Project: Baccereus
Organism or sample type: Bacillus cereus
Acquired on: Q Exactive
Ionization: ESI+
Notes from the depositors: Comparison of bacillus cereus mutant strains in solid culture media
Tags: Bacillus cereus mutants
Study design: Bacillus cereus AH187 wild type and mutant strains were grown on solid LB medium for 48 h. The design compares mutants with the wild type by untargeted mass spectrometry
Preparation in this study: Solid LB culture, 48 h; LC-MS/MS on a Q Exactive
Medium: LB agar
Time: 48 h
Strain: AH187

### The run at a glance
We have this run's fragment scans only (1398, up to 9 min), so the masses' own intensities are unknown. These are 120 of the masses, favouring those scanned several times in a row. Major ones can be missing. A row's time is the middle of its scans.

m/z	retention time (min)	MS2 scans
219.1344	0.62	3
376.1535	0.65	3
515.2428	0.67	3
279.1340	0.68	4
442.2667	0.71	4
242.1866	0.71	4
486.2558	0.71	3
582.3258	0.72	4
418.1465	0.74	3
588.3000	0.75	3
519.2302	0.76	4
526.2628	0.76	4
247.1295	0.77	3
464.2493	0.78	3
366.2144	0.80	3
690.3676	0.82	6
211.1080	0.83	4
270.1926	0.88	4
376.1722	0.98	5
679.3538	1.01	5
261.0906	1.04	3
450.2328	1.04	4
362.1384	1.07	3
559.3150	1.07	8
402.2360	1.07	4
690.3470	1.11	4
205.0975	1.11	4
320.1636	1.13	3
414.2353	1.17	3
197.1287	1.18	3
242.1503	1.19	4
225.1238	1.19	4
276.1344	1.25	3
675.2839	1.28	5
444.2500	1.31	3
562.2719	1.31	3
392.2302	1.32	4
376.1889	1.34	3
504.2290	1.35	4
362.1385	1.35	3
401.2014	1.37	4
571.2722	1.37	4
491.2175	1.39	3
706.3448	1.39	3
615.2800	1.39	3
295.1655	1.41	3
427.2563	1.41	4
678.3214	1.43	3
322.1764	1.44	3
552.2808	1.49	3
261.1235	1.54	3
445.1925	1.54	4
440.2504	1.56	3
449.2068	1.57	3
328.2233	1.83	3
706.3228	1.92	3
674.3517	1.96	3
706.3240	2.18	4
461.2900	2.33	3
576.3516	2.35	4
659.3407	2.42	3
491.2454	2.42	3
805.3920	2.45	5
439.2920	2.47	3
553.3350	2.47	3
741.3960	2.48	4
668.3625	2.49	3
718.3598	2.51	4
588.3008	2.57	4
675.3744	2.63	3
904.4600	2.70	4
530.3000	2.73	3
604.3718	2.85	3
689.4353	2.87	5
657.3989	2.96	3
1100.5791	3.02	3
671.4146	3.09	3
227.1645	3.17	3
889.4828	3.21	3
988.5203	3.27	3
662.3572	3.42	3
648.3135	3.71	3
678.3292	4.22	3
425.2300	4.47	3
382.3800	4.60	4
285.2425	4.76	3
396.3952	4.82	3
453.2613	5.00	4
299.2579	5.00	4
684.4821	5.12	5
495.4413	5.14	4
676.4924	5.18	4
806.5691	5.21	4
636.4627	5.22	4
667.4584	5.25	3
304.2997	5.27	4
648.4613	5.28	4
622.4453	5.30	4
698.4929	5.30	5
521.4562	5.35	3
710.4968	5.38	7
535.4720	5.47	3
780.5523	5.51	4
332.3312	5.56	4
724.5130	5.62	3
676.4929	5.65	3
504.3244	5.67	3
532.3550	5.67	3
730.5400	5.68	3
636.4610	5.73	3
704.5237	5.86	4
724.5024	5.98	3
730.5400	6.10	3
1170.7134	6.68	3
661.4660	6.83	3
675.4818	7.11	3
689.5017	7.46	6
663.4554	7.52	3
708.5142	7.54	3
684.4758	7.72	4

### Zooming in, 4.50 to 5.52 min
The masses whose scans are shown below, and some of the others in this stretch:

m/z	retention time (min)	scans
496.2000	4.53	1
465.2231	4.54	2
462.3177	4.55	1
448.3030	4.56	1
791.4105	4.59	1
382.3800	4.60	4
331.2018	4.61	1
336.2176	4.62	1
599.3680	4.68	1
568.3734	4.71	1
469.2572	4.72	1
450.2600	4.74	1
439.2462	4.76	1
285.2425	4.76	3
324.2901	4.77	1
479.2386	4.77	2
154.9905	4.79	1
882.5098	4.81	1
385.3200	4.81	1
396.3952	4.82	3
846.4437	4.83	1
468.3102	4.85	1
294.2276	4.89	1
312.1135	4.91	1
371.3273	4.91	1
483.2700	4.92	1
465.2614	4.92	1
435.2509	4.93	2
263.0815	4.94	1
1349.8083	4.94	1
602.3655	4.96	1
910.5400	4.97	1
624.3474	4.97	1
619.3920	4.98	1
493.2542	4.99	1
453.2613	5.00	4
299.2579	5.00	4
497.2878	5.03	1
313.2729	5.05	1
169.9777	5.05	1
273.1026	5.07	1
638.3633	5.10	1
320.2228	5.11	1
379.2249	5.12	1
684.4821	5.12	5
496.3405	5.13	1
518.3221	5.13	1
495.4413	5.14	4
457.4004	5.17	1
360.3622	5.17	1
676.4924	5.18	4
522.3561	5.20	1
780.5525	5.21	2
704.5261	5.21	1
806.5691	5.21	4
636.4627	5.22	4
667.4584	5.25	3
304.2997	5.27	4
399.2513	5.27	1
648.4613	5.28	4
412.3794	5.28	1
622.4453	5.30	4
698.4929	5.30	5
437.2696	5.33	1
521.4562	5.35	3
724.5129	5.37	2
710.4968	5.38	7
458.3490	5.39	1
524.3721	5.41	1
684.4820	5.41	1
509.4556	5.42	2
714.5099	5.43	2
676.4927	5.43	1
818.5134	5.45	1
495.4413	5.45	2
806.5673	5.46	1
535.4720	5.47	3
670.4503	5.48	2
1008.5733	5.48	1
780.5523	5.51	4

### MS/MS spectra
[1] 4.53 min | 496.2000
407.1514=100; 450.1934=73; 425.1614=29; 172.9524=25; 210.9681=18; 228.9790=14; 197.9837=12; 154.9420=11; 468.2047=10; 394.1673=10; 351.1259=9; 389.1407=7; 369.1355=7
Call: Losses from the precursor: CO to 468.2047, CH2O2 to 450.1934.

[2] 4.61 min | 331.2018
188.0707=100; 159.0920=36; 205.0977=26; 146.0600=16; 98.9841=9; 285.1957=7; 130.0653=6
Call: Trp-C8:0, C19H26N2O3, [M+H]+, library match (level 2). SMILES CCCCCCCC(=O)NC(Cc1c[nH]c2ccccc12)C(=O)O Isomers are not excluded.
Peaks:
- 285.1957 C18H25N2O+ loss of CH2O2
- 205.0977 C11H13N2O2+ (piece *NC(Cc1c[nH]c2ccccc12)C(=O)O)
- 188.0707 C11H10NO2+ (piece *C(Cc1c[nH]c2ccccc12)C(=O)O)
- 159.0920 C10H11N2+ tryptophan immonium
- 146.0600 C9H8NO+
- 130.0653 C9H8N+ indolylmethyl (quinolinium)

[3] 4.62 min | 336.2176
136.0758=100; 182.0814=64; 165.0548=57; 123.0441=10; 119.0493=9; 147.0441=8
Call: Level 2: C10:0 N-Acyl Tyrosine | C19H29NO4 | [M+H]+ | CCCCCCCCCC(=O)NC(Cc1ccc(O)cc1)C(=O)O.
Peaks:
- 182.0814 C9H12NO3+ (piece *NC(Cc1ccc(O)cc1)C(=O)O)
- 165.0548 C9H9O3+ (piece *C(Cc1ccc(O)cc1)C(=O)O)
- 147.0441 C9H7O2+
- 136.0758 C8H10NO+ tyrosine immonium
- 123.0441 C7H7O2+
- 119.0493 C8H7O+

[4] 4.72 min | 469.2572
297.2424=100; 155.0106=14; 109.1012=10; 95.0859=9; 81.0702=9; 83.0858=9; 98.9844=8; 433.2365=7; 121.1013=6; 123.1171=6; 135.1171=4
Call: Tentatively the lipid LPG 15:1 (C21H41O9P, [M+H]+).
Peaks:
- 433.2365 C21H38O7P+ loss of 2 H2O
- 297.2424 C18H33O3+
- 155.0106 C3H8O5P+
- 135.1171 C10H15+
- 123.1171 C9H15+
- 121.1013 C9H13+
- 109.1012 C8H13+
- 98.9844 H4O4P+
- 95.0859 C7H11+
- 83.0858 C6H11+
- 81.0702 C6H9+

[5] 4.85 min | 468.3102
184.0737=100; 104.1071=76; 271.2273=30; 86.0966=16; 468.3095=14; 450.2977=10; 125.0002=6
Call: Level 3: LPC 14:0 | C22H46NO7P | [M+H]+. Branching and the place of the chain on the backbone are not determined.
Peaks:
- 468.3095 C22H47NO7P+ (precursor)
- 450.2977 C22H45NO6P+ loss of H2O
- 271.2273 C16H31O3+
- 184.0737 C5H15NO4P+
- 125.0002 C2H6O4P+
- 104.1071 C5H14NO+
- 86.0966 C5H12N+

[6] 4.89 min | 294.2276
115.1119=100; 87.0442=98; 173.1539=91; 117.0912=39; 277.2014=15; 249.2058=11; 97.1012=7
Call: C14H32NO5+; most likely C14H28O5 as [M+NH4]+. No structure assigned.
Peaks:
- 277.2014 C14H29O5+ loss of NH3
- 249.2058 C13H29O4+ loss of CH3NO
- 173.1539 C10H21O2+
- 117.0912 C6H13O2+
- 115.1119 C7H15O+
- 97.1012 C7H13+
- 87.0442 C4H7O2+
Structure candidates for C14H28O5 [M+NH4]+, most likely first:
- 0.09 2-[2-(2-butoxypropoxy)propoxy]propyl formate, CCCCOC(C)COC(C)COC(C)COC=O
- 0.07 CCCCOCC(C)OCC(C)OCC(C)OC=O (in silico)
- 0.03 CCCCOCCCOCCCOCCCOC=O (in silico)
- 0.03 2-[2-(2-butan-2-yloxypropoxy)propoxy]propyl formate, CCC(C)OC(C)COC(C)COC(C)COC=O
- 0.78 other

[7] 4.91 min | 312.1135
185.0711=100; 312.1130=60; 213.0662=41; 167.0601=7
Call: C20H14N3O+; most likely C20H13N3O as [M+H]+. No structure assigned.
Peaks:
- 312.1130 C20H14N3O+ (precursor)
- 185.0711 C11H9N2O+
- 167.0601 C11H7N2+
Structure candidates for C20H13N3O [M+H]+, most likely first:
- 0.16 (1H-Indol-3-yl)(9H-pyrido[3,4-b]indol-1-yl)methanone, O=C(c1c[nH]c2ccccc12)c1nccc2c1[nH]c1ccccc12
- 0.10 Marinoquinoline F, O=C(c1c[nH]c2ccccc12)c1nc2ccccc2c2cc[nH]c12
- 0.74 other

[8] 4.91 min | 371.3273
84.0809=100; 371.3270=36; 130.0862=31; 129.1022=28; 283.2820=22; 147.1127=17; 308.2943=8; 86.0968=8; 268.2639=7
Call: Ion formula C21H43N2O3+; adduct and structure open.
Peaks:
- 371.3270 C21H43N2O3+ (precursor)
- 308.2943 C20H38NO+ loss of CH5NO2
- 268.2639 C17H34NO+
- 147.1127 C6H15N2O2+
- 130.0862 C6H12NO2+
- 129.1022 C6H13N2O+
- 86.0968 C5H12N+
- 84.0809 C5H10N+

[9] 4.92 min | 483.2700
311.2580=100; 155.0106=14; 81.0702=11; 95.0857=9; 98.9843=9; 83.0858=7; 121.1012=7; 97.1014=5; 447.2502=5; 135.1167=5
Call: C22H44O9P+; most likely C22H43O9P as [M+H]+. No structure assigned.
Peaks:
- 447.2502 C22H40O7P+ loss of 2 H2O
- 311.2580 C19H35O3+
- 155.0106 C3H8O5P+
- 135.1167 C10H15+
- 121.1012 C9H13+
- 98.9843 H4O4P+
- 97.1014 C7H13+
- 95.0857 C7H11+
- 83.0858 C6H11+
- 81.0702 C6H9+

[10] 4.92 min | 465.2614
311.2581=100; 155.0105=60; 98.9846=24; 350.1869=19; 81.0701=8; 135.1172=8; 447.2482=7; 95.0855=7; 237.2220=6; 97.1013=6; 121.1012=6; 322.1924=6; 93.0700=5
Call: Tentatively the lipid LPG 16:1 (C22H43O9P, [M+H-H2O]+).
Peaks:
- 311.2581 C19H35O3+
- 237.2220 C16H29O+
- 155.0105 C3H8O5P+
- 135.1172 C10H15+
- 121.1012 C9H13+
- 98.9846 H4O4P+
- 97.1013 C7H13+
- 95.0855 C7H11+
- 93.0700 C7H9+
- 81.0701 C6H9+

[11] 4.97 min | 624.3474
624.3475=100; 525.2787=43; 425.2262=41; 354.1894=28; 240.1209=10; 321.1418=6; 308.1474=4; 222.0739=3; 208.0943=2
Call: C29H51N3NaO10+; most likely C29H51N3O10 as [M+Na]+. No structure assigned. Class: Peptidomimetics.
Peaks:
- 624.3475 C29H51N3NaO10+ (precursor)
- 321.1418 C14H22N2NaO5+
- 308.1474 C14H23NNaO5+
- 240.1209 C10H19NNaO4+
- 222.0739 C9H13NNaO4+
- 208.0943 C9H15NNaO3+

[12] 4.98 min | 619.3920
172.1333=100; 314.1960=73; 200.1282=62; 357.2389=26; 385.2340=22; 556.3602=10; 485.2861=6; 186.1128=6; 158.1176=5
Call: Appears at about the same time as scan 11, and the two masses fit one molecule, C29H51N3O10, as [M+Na]+ there and [M+NH4]+ here. The ion is then C29H55N4O10+.
Peaks:
- 556.3602 C28H50N3O8+ loss of CH5NO2
- 485.2861 C24H41N2O8+
- 385.2340 C19H33N2O6+
- 357.2389 C18H33N2O5+
- 314.1960 C16H28NO5+
- 200.1282 C10H18NO3+
- 186.1128 C9H16NO3+
- 172.1333 C9H18NO2+
- 158.1176 C8H16NO2+

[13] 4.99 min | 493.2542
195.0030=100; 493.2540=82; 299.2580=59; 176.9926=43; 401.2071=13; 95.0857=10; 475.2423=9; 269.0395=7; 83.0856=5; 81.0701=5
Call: Lipid LPG 15:0 (C21H43O9P, [M+Na]+); chains and positions are not fixed.
Peaks:
- 493.2540 C21H43NaO9P+ (precursor)
- 475.2423 C21H41NaO8P+ loss of H2O
- 299.2580 C18H35O3+
- 269.0395 C6H15NaO8P+
- 195.0030 C3H9NaO6P+
- 176.9926 C3H7NaO5P+
- 95.0857 C7H11+
- 83.0856 C6H11+
- 81.0701 C6H9+

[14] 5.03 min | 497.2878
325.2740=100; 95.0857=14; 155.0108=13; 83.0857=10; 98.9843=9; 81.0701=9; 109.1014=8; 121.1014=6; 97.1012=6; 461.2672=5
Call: C23H46O9P+; most likely C23H45O9P as [M+H]+. No structure assigned. Class: Glycerophospholipids.
Peaks:
- 461.2672 C23H42O7P+ loss of 2 H2O
- 325.2740 C20H37O3+
- 155.0108 C3H8O5P+
- 121.1014 C9H13+
- 109.1014 C8H13+
- 98.9843 H4O4P+
- 97.1012 C7H13+
- 95.0857 C7H11+
- 83.0857 C6H11+
- 81.0701 C6H9+

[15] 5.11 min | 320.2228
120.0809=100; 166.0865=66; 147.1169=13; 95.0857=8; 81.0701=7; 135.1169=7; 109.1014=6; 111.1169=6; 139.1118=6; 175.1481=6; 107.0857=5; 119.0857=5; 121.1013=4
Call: [M+H]+ of Phe-C10:0 (C19H29NO3); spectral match. c1ccc(CC(NC(=O)CCCCCCCCC)C(=O)O)cc1.
Peaks:
- 175.1481 C13H19+
- 166.0865 C9H12NO2+ (piece *NC(Cc1ccccc1)C(=O)O)
- 147.1169 C11H15+
- 139.1118 C9H15O+
- 135.1169 C10H15+
- 121.1013 C9H13+
- 120.0809 C8H10N+ phenylalanine immonium
- 119.0857 C9H11+
- 111.1169 C8H15+
- 109.1014 C8H13+
- 107.0857 C8H11+
- 95.0857 C7H11+
- 81.0701 C6H9+

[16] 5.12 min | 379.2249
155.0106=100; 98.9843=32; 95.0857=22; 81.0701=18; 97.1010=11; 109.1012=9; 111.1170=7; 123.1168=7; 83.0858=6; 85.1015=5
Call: Tentative formulas, best first: C18H36O6P+ 0.69; C23H32NaO3+ 0.10. If right, neutral C18H35O6P, [M+H]+. Assuming C18H36O6P+: fragments: 155.0106 C3H8O5P+, 123.1168 C9H15+, 111.1170 C8H15+, 109.1012 C8H13+, 98.9843 H4O4P+, 97.1010 C7H13+, 95.0857 C7H11+, 85.1015 C6H13+, 83.0858 C6H11+, 81.0701 C6H9+.

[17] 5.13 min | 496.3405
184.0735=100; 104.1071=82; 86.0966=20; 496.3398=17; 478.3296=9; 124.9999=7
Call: Fragments are those of a lysophosphatidylcholine. Mass fits LPC 16:0, C24H50NO7P, as [M+H]+.
Peaks:
- 496.3398 C24H51NO7P+ (precursor)
- 478.3296 C24H49NO6P+ loss of H2O
- 184.0735 C5H15NO4P+
- 124.9999 C2H6O4P+
- 104.1071 C5H14NO+
- 86.0966 C5H12N+

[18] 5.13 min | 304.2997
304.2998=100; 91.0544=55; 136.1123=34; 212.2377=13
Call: C21H38N+; most likely C21H38N as [M]+. No structure assigned.
Peaks:
- 304.2998 C21H38N+ (precursor)
- 212.2377 C14H30N+ loss of C7H8
- 136.1123 C9H14N+
- 91.0544 C7H7+

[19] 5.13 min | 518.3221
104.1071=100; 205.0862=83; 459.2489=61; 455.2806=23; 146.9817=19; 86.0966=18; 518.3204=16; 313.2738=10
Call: Comes out with scan 17, and the two masses fit one molecule, C24H50NO7P, as [M+H]+ there and [M+Na]+ here. [M+Na]+ of C24H50NO7P. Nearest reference: LPC 16:0; the fit is partial.
Peaks:
- 518.3204 C24H50NNaO7P+ (precursor)
- 459.2489 C21H41NaO7P+ loss of C3H9N
- 313.2738 C19H37O3+
- 146.9817 C2H5NaO4P+
- 104.1071 C5H14NO+
- 86.0966 C5H12N+

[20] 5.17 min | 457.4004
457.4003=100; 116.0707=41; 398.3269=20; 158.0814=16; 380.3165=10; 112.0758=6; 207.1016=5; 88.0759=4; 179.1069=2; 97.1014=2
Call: Ion formula C26H53N2O4+; adduct and structure open.
Peaks:
- 457.4003 C26H53N2O4+ (precursor)
- 398.3269 C23H44NO4+ loss of C3H9N
- 380.3165 C23H42NO3+
- 207.1016 C12H15O3+
- 179.1069 C11H15O2+
- 158.0814 C7H12NO3+
- 116.0707 C5H10NO2+
- 112.0758 C6H10NO+
- 97.1014 C7H13+
- 88.0759 C4H10NO+

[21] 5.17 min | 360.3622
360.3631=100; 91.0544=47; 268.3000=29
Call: Ion formula C25H46N+; adduct and structure open. Class: Benzene and substituted derivatives.
Peaks:
- 360.3631 C25H46N+ (precursor)
- 268.3000 C18H38N+ loss of C7H8
- 91.0544 C7H7+

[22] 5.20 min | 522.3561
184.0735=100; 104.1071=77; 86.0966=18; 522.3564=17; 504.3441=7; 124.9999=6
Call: Level 3: LPC 18:1 | C26H52NO7P | [M+H]+.
Peaks:
- 522.3564 C26H53NO7P+ (precursor)
- 504.3441 C26H51NO6P+ loss of H2O
- 184.0735 C5H15NO4P+
- 124.9999 C2H6O4P+
- 104.1071 C5H14NO+
- 86.0966 C5H12N+

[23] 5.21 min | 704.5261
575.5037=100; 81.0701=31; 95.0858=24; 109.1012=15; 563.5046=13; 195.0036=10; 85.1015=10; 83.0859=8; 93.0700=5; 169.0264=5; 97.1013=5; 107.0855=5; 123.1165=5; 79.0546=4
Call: Tentatively CCCCCC=CCC=CCCCCCCCC(=O)OC(COC(=O)CCCCCCCCCCCCCCC)COP(=O)(O)OC or a related isomer (C38H71O8P, [M+NH4]+). Class: Glycerophospholipids.
Peaks:
- 575.5037 C37H67O4+
- 563.5046 C36H67O4+
- 169.0264 C4H10O5P+
- 123.1165 C9H15+
- 109.1012 C8H13+
- 107.0855 C8H11+
- 97.1013 C7H13+
- 95.0858 C7H11+
- 93.0700 C7H9+
- 85.1015 C6H13+
- 83.0859 C6H11+
- 81.0701 C6H9+
- 79.0546 C6H7+

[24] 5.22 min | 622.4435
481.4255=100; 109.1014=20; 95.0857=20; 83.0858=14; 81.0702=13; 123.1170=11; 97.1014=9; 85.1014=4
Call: Fragments are those of a phosphatidylethanolamine. Mass fits PE 27:0, C32H64NO8P, as [M+H]+.
Peaks:
- 481.4255 C30H57O4+
- 123.1170 C9H15+
- 109.1014 C8H13+
- 97.1014 C7H13+
- 95.0857 C7H11+
- 85.1014 C6H13+
- 83.0858 C6H11+
- 81.0702 C6H9+

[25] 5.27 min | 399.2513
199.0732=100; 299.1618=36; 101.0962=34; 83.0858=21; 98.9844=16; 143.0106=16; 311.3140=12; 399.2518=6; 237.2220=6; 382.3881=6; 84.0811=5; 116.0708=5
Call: Level 3: C18H39O7P | [M+H]+ | Tri(butoxyethyl)phosphate or isomer | CCCCOCCOP(=O)(OCCOCCCC)OCCOCCCC.
Peaks:
- 399.2518 C18H40O7P+ (precursor)
- 299.1618 C12H28O6P+
- 199.0732 C6H16O5P+
- 143.0106 C2H8O5P+
- 101.0962 C6H13O+
- 98.9844 H4O4P+
- 83.0858 C6H11+

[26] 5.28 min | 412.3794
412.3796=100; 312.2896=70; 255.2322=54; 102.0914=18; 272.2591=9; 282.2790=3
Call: C25H50NO3+; most likely C25H49NO3 as [M+H]+. No structure assigned. Class: Fatty Acyls.
Peaks:
- 412.3796 C25H50NO3+ (precursor)
- 312.2896 C19H38NO2+
- 282.2790 C18H36NO+
- 272.2591 C16H34NO2+
- 255.2322 C16H31O2+
- 102.0914 C5H12NO+
Structure candidates for C25H49NO3 [M+H]+, most likely first:
- 0.18 CCCCCCCCCCCCCC(=O)OCCN1C(C)(C)CC(O)CC1(C)C (in silico)
- 0.82 other

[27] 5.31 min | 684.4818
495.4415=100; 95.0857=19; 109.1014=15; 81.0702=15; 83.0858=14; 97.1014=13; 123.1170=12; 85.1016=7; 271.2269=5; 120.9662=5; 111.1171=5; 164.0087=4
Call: Fragments are those of a phosphatidylglycerol (or its isomer BMP). Mass fits PG 28:0, C34H67O10P, as [M+NH4]+. Only the total of carbons and double bonds is known.
Peaks:
- 495.4415 C31H59O4+
- 271.2269 C16H31O3+
- 123.1170 C9H15+
- 111.1171 C8H15+
- 109.1014 C8H13+
- 97.1014 C7H13+
- 95.0857 C7H11+
- 85.1016 C6H13+
- 83.0858 C6H11+
- 81.0702 C6H9+

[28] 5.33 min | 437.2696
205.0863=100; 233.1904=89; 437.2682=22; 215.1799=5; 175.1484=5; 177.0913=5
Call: Ion formula C28H37O4+; adduct and structure open.
Peaks:
- 437.2682 C28H37O4+ (precursor)
- 233.1904 C16H25O+
- 215.1799 C16H23+
- 205.0863 C12H13O3+
- 177.0913 C11H13O2+
- 175.1484 C13H19+

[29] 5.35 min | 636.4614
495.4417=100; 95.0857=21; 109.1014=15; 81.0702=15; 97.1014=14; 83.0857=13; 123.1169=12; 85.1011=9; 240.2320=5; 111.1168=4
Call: PE 28:0, C33H66NO8P, [M+H]+; phosphatidylethanolamine by its class-specific fragments.
Peaks:
- 495.4417 C31H59O4+
- 240.2320 C15H30NO+
- 123.1169 C9H15+
- 111.1168 C8H15+
- 109.1014 C8H13+
- 97.1014 C7H13+
- 95.0857 C7H11+
- 85.1011 C6H13+
- 83.0857 C6H11+
- 81.0702 C6H9+

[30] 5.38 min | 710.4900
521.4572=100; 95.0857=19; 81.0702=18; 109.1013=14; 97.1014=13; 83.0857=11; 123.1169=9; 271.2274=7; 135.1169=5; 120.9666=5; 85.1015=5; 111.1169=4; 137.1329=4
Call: Fragments with one fitting formula: 123.1169 C9H15+, 109.1013 C8H13+, 97.1014 C7H13+, 95.0857 C7H11+, 83.0857 C6H11+, 81.0702 C6H9+.

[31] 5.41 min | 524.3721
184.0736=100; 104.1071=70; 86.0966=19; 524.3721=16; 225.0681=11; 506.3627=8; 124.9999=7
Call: [M+H]+ of LPC 18:0, C26H54NO7P (rule-based lipid annotation).
Peaks:
- 524.3721 C26H55NO7P+ (precursor)
- 506.3627 C26H53NO6P+ loss of H2O
- 225.0681 C11H14O3P+
- 184.0736 C5H15NO4P+
- 124.9999 C2H6O4P+
- 104.1071 C5H14NO+
- 86.0966 C5H12N+

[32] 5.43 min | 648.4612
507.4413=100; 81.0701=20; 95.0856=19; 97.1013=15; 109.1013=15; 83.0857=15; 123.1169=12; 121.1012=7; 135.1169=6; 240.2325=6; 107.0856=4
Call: [M+H]+ of PE 29:1, C34H66NO8P (rule-based lipid annotation). Only the total of carbons and double bonds is known.
Peaks:
- 507.4413 C32H59O4+
- 240.2325 C15H30NO+
- 135.1169 C10H15+
- 123.1169 C9H15+
- 121.1012 C9H13+
- 109.1013 C8H13+
- 107.0856 C8H11+
- 97.1013 C7H13+
- 95.0856 C7H11+
- 83.0857 C6H11+
- 81.0701 C6H9+

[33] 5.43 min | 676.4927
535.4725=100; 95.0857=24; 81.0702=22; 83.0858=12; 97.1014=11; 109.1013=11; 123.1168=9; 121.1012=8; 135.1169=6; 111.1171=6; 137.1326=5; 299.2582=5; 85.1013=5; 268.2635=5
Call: phosphatidylethanolamine; PE 31:1; C36H70NO8P; [M+H]+.
Peaks:
- 535.4725 C34H63O4+
- 299.2582 C18H35O3+
- 268.2635 C17H34NO+
- 137.1326 C10H17+
- 135.1169 C10H15+
- 123.1168 C9H15+
- 121.1012 C9H13+
- 111.1171 C8H15+
- 109.1013 C8H13+
- 97.1014 C7H13+
- 95.0857 C7H11+
- 85.1013 C6H13+
- 83.0858 C6H11+
- 81.0702 C6H9+

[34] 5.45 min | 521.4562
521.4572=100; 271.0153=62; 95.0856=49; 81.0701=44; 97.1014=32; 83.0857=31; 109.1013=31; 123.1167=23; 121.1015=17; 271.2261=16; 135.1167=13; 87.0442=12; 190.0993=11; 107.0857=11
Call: Ion formula C33H61O4+; adduct and structure open.
Peaks:
- 521.4572 C33H61O4+ (precursor)
- 271.2261 C16H31O3+
- 190.0993 C12H14O2+•
- 135.1167 C10H15+
- 123.1167 C9H15+
- 121.1015 C9H13+
- 109.1013 C8H13+
- 107.0857 C8H11+
- 97.1014 C7H13+
- 95.0856 C7H11+
- 87.0442 C4H7O2+
- 83.0857 C6H11+
- 81.0701 C6H9+

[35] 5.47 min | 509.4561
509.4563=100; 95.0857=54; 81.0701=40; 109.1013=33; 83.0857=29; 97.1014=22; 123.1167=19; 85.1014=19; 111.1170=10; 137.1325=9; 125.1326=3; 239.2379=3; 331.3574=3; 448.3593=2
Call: Ion formula probably C32H61O4+.
Peaks:
- 509.4563 C32H61O4+ (precursor)
- 239.2379 C16H31O+
- 137.1325 C10H17+
- 125.1326 C9H17+
- 123.1167 C9H15+
- 111.1170 C8H15+
- 109.1013 C8H13+
- 97.1014 C7H13+
- 95.0857 C7H11+
- 85.1014 C6H13+
- 83.0857 C6H11+
- 81.0701 C6H9+

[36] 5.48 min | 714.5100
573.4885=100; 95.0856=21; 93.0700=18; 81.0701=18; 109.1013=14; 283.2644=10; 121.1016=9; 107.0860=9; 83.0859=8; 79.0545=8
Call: Level 3: PE 34:3 | C39H72NO8P | [M+H]+.
Peaks:
- 573.4885 C37H65O4+
- 283.2644 C18H35O2+
- 121.1016 C9H13+
- 109.1013 C8H13+
- 107.0860 C8H11+
- 95.0856 C7H11+
- 93.0700 C7H9+
- 83.0859 C6H11+
- 81.0701 C6H9+
- 79.0545 C6H7+

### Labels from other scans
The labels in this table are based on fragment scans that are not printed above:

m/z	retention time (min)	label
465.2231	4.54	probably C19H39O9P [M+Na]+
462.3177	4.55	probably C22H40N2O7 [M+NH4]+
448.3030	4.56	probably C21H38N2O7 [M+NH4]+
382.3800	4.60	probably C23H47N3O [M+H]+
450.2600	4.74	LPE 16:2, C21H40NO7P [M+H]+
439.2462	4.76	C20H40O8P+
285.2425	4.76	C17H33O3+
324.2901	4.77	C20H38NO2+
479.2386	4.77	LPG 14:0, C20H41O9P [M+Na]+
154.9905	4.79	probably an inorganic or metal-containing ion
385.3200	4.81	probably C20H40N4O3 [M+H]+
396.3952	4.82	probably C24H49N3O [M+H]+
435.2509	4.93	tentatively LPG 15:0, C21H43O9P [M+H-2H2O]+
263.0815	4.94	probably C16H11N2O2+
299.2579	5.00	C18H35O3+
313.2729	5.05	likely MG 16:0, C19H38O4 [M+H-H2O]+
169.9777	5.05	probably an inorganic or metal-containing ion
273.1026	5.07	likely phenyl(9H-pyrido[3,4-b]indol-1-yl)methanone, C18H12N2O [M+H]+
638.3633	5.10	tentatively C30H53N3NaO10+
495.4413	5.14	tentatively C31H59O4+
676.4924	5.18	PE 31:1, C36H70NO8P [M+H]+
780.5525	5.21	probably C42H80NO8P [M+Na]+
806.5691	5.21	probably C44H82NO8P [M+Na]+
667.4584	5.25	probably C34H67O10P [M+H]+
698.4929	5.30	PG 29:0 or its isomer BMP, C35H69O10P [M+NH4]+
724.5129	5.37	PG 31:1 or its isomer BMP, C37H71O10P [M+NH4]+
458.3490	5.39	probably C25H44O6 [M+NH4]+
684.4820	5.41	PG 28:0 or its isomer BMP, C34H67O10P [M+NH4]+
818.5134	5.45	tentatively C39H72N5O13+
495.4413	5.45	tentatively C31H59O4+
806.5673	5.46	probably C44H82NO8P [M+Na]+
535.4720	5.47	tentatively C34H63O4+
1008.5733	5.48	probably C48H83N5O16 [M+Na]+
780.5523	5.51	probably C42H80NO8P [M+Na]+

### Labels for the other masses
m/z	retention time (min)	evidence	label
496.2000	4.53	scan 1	unknown
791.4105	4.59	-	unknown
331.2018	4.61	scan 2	putatively Trp-C8:0, C19H26N2O3 [M+H]+
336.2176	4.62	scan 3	putatively C10:0 N-Acyl Tyrosine, C19H29NO4 [M+H]+
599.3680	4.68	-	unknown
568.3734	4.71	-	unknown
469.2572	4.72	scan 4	tentatively LPG 15:1, C21H41O9P [M+H]+
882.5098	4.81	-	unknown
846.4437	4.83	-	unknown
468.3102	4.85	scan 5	LPC 14:0, C22H46NO7P [M+H]+
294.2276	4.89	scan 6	probably C14H28O5 [M+NH4]+
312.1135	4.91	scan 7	probably C20H13N3O [M+H]+
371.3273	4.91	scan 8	C21H43N2O3+
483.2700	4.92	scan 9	probably C22H43O9P [M+H]+
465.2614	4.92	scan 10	tentatively LPG 16:1, C22H43O9P [M+H-H2O]+
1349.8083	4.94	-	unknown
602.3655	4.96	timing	probably [M+H]+ of the molecule that gives 619.3920 (C29H51N3O10)
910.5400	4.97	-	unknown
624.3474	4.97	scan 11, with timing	probably [M+Na]+ of the molecule that gives 619.3920 (C29H51N3O10)
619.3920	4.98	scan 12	probably C29H51N3O10 [M+NH4]+
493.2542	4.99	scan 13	LPG 15:0, C21H43O9P [M+Na]+
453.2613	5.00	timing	probably [M+H-H2O]+ of the molecule that gives 435.2509 (tentatively LPG 15:0)
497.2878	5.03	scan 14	probably C23H45O9P [M+H]+
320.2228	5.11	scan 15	putatively Phe-C10:0, C19H29NO3 [M+H]+
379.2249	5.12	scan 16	unknown
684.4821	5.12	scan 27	PG 28:0 or its isomer BMP, C34H67O10P [M+NH4]+
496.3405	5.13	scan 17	LPC 16:0, C24H50NO7P [M+H]+
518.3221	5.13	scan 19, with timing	probably [M+Na]+ of the molecule that gives 496.3405 (LPC 16:0)
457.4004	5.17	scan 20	C26H53N2O4+
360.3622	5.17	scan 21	C25H46N+
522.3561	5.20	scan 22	LPC 18:1, C26H52NO7P [M+H]+
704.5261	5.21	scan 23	tentatively CCCCCC=CCC=CCCCCCCCC(=O)OC(COC(=O)CCCCCCCCCCCCCCC)COP(=O)(O)OC or an isomer, C38H71O8P [M+NH4]+
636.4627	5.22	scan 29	PE 28:0, C33H66NO8P [M+H]+
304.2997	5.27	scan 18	probably C21H38N [M]+
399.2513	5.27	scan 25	tentatively Tri(butoxyethyl)phosphate or an isomer, C18H39O7P [M+H]+, usually a lab contaminant
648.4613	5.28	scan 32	PE 29:1, C34H66NO8P [M+H]+
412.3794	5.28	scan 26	probably C25H49NO3 [M+H]+
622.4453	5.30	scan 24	PE 27:0, C32H64NO8P [M+H]+
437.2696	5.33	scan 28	C28H37O4+
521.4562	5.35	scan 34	C33H61O4+
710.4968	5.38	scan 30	unknown
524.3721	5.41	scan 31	LPC 18:0, C26H54NO7P [M+H]+
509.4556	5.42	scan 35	tentatively C32H61O4+
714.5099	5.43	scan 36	PE 34:3, C39H72NO8P [M+H]+
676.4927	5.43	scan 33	PE 31:1, C36H70NO8P [M+H]+
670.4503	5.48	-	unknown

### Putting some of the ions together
- At 4.93 min, 2 masses probably come from one molecule, tentatively LPG 15:0 (C21H43O9P): 435.2509 [M+H-2H2O]+ and 453.2613 [M+H-H2O]+.
- At 4.98 min, 3 masses probably come from one molecule, C29H51N3O10: 619.3920 [M+NH4]+, 602.3655 [M+H]+ and 624.3474 [M+Na]+.
- At 5.13 min, 2 masses probably come from one molecule, LPC 16:0 (C24H50NO7P): 496.3405 [M+H]+ and 518.3221 [M+Na]+.